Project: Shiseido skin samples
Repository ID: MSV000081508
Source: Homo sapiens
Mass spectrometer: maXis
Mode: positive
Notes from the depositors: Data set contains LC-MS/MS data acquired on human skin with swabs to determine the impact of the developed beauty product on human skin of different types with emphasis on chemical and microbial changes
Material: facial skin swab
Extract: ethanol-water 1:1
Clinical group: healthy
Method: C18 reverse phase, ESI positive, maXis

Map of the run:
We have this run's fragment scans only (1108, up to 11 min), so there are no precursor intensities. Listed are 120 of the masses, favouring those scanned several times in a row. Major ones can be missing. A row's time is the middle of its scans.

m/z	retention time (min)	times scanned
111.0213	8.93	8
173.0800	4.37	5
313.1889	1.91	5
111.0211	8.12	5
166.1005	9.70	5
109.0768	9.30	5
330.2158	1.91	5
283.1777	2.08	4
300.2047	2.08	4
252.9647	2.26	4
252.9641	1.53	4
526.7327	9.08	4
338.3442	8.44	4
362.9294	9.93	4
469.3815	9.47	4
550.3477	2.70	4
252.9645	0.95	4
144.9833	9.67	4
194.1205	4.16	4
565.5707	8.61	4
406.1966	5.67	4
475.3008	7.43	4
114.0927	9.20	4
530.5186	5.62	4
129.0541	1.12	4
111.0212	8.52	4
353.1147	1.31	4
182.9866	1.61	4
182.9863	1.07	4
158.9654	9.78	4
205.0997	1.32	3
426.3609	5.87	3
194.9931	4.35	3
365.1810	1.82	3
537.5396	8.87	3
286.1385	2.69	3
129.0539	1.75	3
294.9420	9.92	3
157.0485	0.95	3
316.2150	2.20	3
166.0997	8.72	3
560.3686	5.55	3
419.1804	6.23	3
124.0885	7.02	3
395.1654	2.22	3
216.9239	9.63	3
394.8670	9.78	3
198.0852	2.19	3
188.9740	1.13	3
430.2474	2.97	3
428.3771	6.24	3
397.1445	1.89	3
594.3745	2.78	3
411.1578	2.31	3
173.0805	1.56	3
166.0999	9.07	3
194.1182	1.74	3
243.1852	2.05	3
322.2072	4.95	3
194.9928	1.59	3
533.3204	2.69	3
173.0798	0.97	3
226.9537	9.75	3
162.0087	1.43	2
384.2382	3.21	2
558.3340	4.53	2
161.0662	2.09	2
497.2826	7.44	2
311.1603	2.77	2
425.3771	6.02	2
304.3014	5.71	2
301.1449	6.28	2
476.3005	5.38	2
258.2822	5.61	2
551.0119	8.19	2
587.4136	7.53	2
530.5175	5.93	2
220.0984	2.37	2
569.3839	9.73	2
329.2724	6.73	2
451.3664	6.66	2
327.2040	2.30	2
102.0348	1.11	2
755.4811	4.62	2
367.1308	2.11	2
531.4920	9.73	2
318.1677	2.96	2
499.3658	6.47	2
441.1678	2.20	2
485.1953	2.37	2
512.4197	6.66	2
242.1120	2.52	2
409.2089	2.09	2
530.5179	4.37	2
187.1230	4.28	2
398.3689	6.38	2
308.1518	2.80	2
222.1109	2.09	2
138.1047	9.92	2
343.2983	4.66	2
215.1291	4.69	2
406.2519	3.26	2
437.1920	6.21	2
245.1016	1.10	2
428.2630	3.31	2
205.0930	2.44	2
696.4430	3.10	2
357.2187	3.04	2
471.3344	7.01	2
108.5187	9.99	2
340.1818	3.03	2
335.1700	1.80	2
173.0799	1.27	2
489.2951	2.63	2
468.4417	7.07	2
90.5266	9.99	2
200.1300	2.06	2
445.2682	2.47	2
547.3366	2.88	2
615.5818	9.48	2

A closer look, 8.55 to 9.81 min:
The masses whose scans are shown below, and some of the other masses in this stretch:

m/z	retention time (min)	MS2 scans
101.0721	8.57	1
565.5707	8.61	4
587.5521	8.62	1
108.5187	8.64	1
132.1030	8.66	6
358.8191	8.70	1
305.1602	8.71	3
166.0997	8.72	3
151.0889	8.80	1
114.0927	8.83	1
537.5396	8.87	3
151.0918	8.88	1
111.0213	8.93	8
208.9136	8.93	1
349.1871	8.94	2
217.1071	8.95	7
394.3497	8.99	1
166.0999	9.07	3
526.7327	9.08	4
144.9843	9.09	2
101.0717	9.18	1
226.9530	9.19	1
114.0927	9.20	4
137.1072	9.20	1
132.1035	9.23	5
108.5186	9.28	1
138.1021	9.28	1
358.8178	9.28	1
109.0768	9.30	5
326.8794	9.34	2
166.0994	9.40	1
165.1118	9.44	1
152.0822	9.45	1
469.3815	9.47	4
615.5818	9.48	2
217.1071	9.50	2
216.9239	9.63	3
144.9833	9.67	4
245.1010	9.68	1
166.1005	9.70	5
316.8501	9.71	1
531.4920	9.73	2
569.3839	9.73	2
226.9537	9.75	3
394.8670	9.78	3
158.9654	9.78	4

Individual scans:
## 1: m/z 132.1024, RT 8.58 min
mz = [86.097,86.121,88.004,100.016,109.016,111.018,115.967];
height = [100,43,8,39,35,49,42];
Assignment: Mass differences fit CH2O2 to 86.097. Low-mass fragments fit 86.097 C5H12N+. Often a marker: 86.097 (leucine or isoleucine immonium); isomers are possible.

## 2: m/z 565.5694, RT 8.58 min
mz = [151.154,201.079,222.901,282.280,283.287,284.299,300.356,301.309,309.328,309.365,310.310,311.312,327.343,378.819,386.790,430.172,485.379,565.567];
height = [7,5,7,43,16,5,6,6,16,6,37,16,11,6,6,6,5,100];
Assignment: [M+H]+ of C36H72N2O2; a weak lead is N-[2-(hexadecanoylamino)ethyl]octadecanamide, CCCCCCCCCCCCCCCCCC(=O)NCCNC(=O)CCCCCCCCCCCCCCC or something close to it. This scan alone may not settle the call.
Peaks:
  282.280 = C18H36NO+
  301.309 = C19H41O2+
  309.328 = C20H41N2+
  310.310 = C20H40NO+
  565.567 = C36H73N2O2+ (precursor)

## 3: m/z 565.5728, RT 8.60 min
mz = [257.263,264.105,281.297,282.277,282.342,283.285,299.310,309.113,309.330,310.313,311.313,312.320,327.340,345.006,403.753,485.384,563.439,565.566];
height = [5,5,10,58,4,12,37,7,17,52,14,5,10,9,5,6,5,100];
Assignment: Likely N-[2-(hexadecanoylamino)ethyl]octadecanamide, CCCCCCCCCCCCCCCCCC(=O)NCCNC(=O)CCCCCCCCCCCCCCC or a close isomer (C36H72N2O2, [M+H]+). Likely class: Fatty Acyls. This scan alone may not settle the call.
Peaks:
  281.297 = C18H37N2+
  282.277 = C18H36NO+
  310.313 = C20H40NO+
  327.340 = C20H43N2O+
  565.566 = C36H73N2O2+ (precursor)

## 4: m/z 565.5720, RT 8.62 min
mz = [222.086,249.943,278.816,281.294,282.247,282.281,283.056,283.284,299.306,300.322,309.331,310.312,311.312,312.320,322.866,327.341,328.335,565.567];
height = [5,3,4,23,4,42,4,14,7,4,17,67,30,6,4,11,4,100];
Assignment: Likely N-[2-(hexadecanoylamino)ethyl]octadecanamide, CCCCCCCCCCCCCCCCCC(=O)NCCNC(=O)CCCCCCCCCCCCCCC or a close isomer (C36H72N2O2, [M+H]+).
Peaks:
  281.294 = C18H37N2+
  282.281 = C18H36NO+
  299.306 = C18H39N2O+
  310.312 = C20H40NO+
  327.341 = C20H43N2O+
  565.567 = C36H73N2O2+ (precursor)

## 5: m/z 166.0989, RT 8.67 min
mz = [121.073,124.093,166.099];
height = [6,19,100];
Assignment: Ion formula probably C8H12N3O+. This scan alone may not settle the call.

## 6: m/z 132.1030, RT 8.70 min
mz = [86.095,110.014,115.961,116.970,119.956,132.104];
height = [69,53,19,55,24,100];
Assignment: Ion C6H14NO2+, likely [M+H]+ of C6H13NO2; structure open.

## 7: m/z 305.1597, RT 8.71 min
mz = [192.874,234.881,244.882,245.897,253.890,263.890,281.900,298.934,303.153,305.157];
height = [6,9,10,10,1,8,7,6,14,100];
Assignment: Ion formula probably C12H26NaO7+. This ion alone may not settle the call.

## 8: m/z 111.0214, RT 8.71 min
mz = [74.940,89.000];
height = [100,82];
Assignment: Ion formula probably C2H8O3P+. This scan alone may not settle the call.

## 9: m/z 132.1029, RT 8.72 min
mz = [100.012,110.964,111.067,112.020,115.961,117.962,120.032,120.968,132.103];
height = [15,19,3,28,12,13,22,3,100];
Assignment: Composition C6H14NO2+; not identified further. This scan alone may not settle the call. Much of the strong signal is not assigned to this ion.

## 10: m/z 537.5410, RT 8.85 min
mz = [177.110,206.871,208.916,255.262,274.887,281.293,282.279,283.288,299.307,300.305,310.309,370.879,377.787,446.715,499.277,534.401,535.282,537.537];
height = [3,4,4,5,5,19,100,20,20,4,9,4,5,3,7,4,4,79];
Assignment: [M+H]+ of C34H68N2O2; a weak lead is N-[2-(hexadecanoylamino)ethyl]hexadecanamide, CCCCCCCCCCCCCCCC(=O)NCCNC(=O)CCCCCCCCCCCCCCC or something close to it. Likely class: Fatty Acyls.
Peaks:
  281.293 = C18H37N2+
  282.279 = C18H36NO+
  299.307 = C18H39N2O+
  310.309 = C20H40NO+
  537.537 = C34H69N2O2+ (precursor)

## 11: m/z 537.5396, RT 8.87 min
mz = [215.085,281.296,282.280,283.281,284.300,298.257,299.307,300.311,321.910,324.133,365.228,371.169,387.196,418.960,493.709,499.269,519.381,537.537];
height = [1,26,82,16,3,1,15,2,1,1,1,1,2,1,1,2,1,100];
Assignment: [M+H]+ of C34H68N2O2; a weak lead is N-[2-(hexadecanoylamino)ethyl]hexadecanamide, CCCCCCCCCCCCCCCC(=O)NCCNC(=O)CCCCCCCCCCCCCCC or something close to it. Likely class: Fatty Acyls.
Peaks:
  281.296 = C18H37N2+
  282.280 = C18H36NO+
  299.307 = C18H39N2O+
  537.537 = C34H69N2O2+ (precursor)

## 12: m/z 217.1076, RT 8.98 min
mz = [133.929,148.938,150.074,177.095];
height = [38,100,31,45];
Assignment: Reads as inorganic or metal-containing ion. This scan alone may not settle the call.

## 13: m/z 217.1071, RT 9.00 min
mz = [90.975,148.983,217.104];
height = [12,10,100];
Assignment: Reads as inorganic or metal-containing ion. This scan alone may not settle the call.

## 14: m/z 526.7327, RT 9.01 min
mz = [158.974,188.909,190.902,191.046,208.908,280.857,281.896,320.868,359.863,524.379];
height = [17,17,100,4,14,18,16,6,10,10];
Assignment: Reads as inorganic or metal-containing ion. This scan alone may not settle the call.

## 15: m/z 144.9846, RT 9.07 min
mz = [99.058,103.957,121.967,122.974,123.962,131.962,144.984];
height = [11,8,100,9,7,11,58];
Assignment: Ion formula probably C5H2N2NaS+. Much of the strong signal is not assigned to this ion.

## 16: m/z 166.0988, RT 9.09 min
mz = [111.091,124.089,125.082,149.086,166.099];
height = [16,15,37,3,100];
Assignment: Ion C8H12N3O+, likely [M+H]+ of C8H11N3O; structure open. This scan alone may not settle the call.
Candidates for C8H11N3O [M+H]+, with the chance of each:
  N-(4,6-dimethylpyrimidin-2-yl)acetamide, CC(=O)Nc1nc(C)cc(C)n1 (0.28)
  N-(2,4-diaminophenyl)acetamide, CC(=O)Nc1ccc(N)cc1N (0.04)
  not listed (0.68)
Peaks:
  111.091 = C6H11N2+ loss of C2HNO
  166.099 = C8H12N3O+ (precursor)

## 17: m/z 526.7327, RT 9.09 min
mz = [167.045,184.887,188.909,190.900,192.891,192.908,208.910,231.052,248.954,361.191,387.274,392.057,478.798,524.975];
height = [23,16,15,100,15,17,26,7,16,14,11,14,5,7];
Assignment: Reads as inorganic or metal-containing ion. This scan alone may not settle the call.

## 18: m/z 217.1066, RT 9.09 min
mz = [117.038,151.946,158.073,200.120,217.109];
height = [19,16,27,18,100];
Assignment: Reads as inorganic or metal-containing ion. This scan alone may not settle the call.

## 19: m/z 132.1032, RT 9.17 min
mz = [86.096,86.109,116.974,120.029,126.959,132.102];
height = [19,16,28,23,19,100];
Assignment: Ion C6H14NO2+, likely [M+H]+ of C6H13NO2; structure open.

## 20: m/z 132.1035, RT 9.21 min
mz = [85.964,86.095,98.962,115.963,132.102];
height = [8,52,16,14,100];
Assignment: Ion formula probably C6H14NO2+.
Candidates for C6H13NO2 [M+H]+, with the chance of each:
  Leucine, CC(C)CC(N)C(=O)O (0.29)
  not listed (0.71)
Peaks:
  86.095 = C5H12N+ loss of CH2O2
  132.102 = C6H14NO2+ (precursor)

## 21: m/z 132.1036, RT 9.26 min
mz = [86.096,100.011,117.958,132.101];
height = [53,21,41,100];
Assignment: Composition C6H14NO2+; not identified further. This scan alone may not settle the call.

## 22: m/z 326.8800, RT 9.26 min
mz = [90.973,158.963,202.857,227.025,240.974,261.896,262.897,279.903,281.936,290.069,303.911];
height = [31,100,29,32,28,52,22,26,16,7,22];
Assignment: Reads as inorganic or metal-containing ion. This scan alone may not settle the call.

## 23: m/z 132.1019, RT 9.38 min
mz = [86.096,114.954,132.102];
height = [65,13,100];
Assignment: Ion C6H14NO2+, likely [M+H]+ of C6H13NO2; structure open. This scan alone may not settle the call.
Peaks:
  86.096 = C5H12N+ loss of CH2O2
  132.102 = C6H14NO2+ (precursor)

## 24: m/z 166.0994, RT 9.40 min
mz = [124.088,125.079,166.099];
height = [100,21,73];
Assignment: Ion C8H12N3O+, likely [M+H]+ of C8H11N3O; structure open. This scan alone may not settle the call.
Candidates for C8H11N3O [M+H]+, with the chance of each:
  N-(4,6-dimethylpyrimidin-2-yl)acetamide, CC(=O)Nc1nc(C)cc(C)n1 (0.28)
  N-(2,4-diaminophenyl)acetamide, CC(=O)Nc1ccc(N)cc1N (0.04)
  not listed (0.68)
Peaks:
  124.088 = C6H10N3+ loss of C2H2O
  166.099 = C8H12N3O+ (precursor)

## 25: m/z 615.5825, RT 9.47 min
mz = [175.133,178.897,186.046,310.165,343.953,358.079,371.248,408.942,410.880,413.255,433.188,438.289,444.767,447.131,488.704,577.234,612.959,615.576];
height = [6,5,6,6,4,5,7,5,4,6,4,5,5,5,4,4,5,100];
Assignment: Composition C38H76N2NaO2+; not identified further. This ion alone may not settle the call.

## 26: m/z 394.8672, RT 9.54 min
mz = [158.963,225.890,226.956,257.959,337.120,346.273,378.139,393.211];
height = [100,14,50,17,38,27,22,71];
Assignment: Reads as inorganic or metal-containing ion.

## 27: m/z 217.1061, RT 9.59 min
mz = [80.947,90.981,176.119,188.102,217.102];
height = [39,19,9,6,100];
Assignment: Reads as inorganic or metal-containing ion. This scan alone may not settle the call.

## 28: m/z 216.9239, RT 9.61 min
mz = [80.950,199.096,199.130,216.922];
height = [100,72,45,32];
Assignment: Likely salt cluster ion: C2O2ClF3Na3+. This scan alone may not settle the call.

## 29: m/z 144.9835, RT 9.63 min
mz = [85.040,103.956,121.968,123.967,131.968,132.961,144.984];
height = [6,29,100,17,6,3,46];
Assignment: Likely chromium adduct ion: CrC2H7NO3+.

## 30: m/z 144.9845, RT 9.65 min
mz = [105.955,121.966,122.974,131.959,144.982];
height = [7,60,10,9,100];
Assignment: Ion formula probably C5H2N2NaS+.

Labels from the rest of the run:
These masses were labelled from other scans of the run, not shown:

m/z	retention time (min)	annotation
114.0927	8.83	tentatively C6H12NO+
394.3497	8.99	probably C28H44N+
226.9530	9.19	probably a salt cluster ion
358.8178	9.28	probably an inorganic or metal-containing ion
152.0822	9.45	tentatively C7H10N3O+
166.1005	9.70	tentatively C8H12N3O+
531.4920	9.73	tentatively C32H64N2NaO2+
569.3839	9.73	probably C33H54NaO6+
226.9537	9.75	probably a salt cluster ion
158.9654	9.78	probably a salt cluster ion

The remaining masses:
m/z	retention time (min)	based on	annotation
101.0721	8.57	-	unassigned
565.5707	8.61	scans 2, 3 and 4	likely N-[2-(hexadecanoylamino)ethyl]octadecanamide or an isomer, C36H72N2O2 [M+H]+, usually a lab contaminant
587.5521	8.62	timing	probably [M+Na]+ of the molecule that gives 565.5707 (likely N-[2-(hexadecanoylamino)ethyl]octadecanamide or an isomer), usually a lab contaminant
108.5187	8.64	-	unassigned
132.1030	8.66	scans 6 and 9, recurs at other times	probably C6H13NO2 [M+H]+ (perhaps background, or a peak's tail)
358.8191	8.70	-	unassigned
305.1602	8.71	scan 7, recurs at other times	tentatively C12H26NaO7+ (perhaps background, or a peak's tail)
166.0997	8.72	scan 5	tentatively C8H12N3O+
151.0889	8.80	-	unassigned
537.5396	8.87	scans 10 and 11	tentatively N-[2-(hexadecanoylamino)ethyl]hexadecanamide or an isomer, C34H68N2O2 [M+H]+, usually a lab contaminant
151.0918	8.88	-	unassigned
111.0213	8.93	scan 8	tentatively C2H8O3P+
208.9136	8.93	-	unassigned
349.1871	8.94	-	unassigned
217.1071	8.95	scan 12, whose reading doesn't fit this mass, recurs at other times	unassigned (perhaps background, or a peak's tail)
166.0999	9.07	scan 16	probably C8H11N3O [M+H]+
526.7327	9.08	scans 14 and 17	probably an inorganic or metal-containing ion
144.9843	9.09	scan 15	tentatively C5H2N2NaS+ (the spectrum may be mixed)
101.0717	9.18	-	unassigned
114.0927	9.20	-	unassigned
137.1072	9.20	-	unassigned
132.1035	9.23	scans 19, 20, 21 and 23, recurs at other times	probably C6H13NO2 [M+H]+ (perhaps background, or a peak's tail)
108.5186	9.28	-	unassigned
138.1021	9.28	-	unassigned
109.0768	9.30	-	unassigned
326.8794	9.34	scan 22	probably an inorganic or metal-containing ion
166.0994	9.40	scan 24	probably C8H11N3O [M+H]+
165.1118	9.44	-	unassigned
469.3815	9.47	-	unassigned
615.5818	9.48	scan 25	probably C38H76N2NaO2+
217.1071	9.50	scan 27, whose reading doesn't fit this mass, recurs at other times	unassigned (perhaps background, or a peak's tail)
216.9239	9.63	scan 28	probably a salt cluster ion
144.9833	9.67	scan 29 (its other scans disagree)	probably a chromium adduct ion
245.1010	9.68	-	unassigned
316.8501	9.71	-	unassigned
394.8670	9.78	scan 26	probably an inorganic or metal-containing ion

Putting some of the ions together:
- At 8.61 min, 2 masses probably come from one molecule, likely N-[2-(hexadecanoylamino)ethyl]octadecanamide or an isomer (C36H72N2O2), usually a lab contaminant: 565.5707 [M+H]+ and 587.5521 [M+Na]+.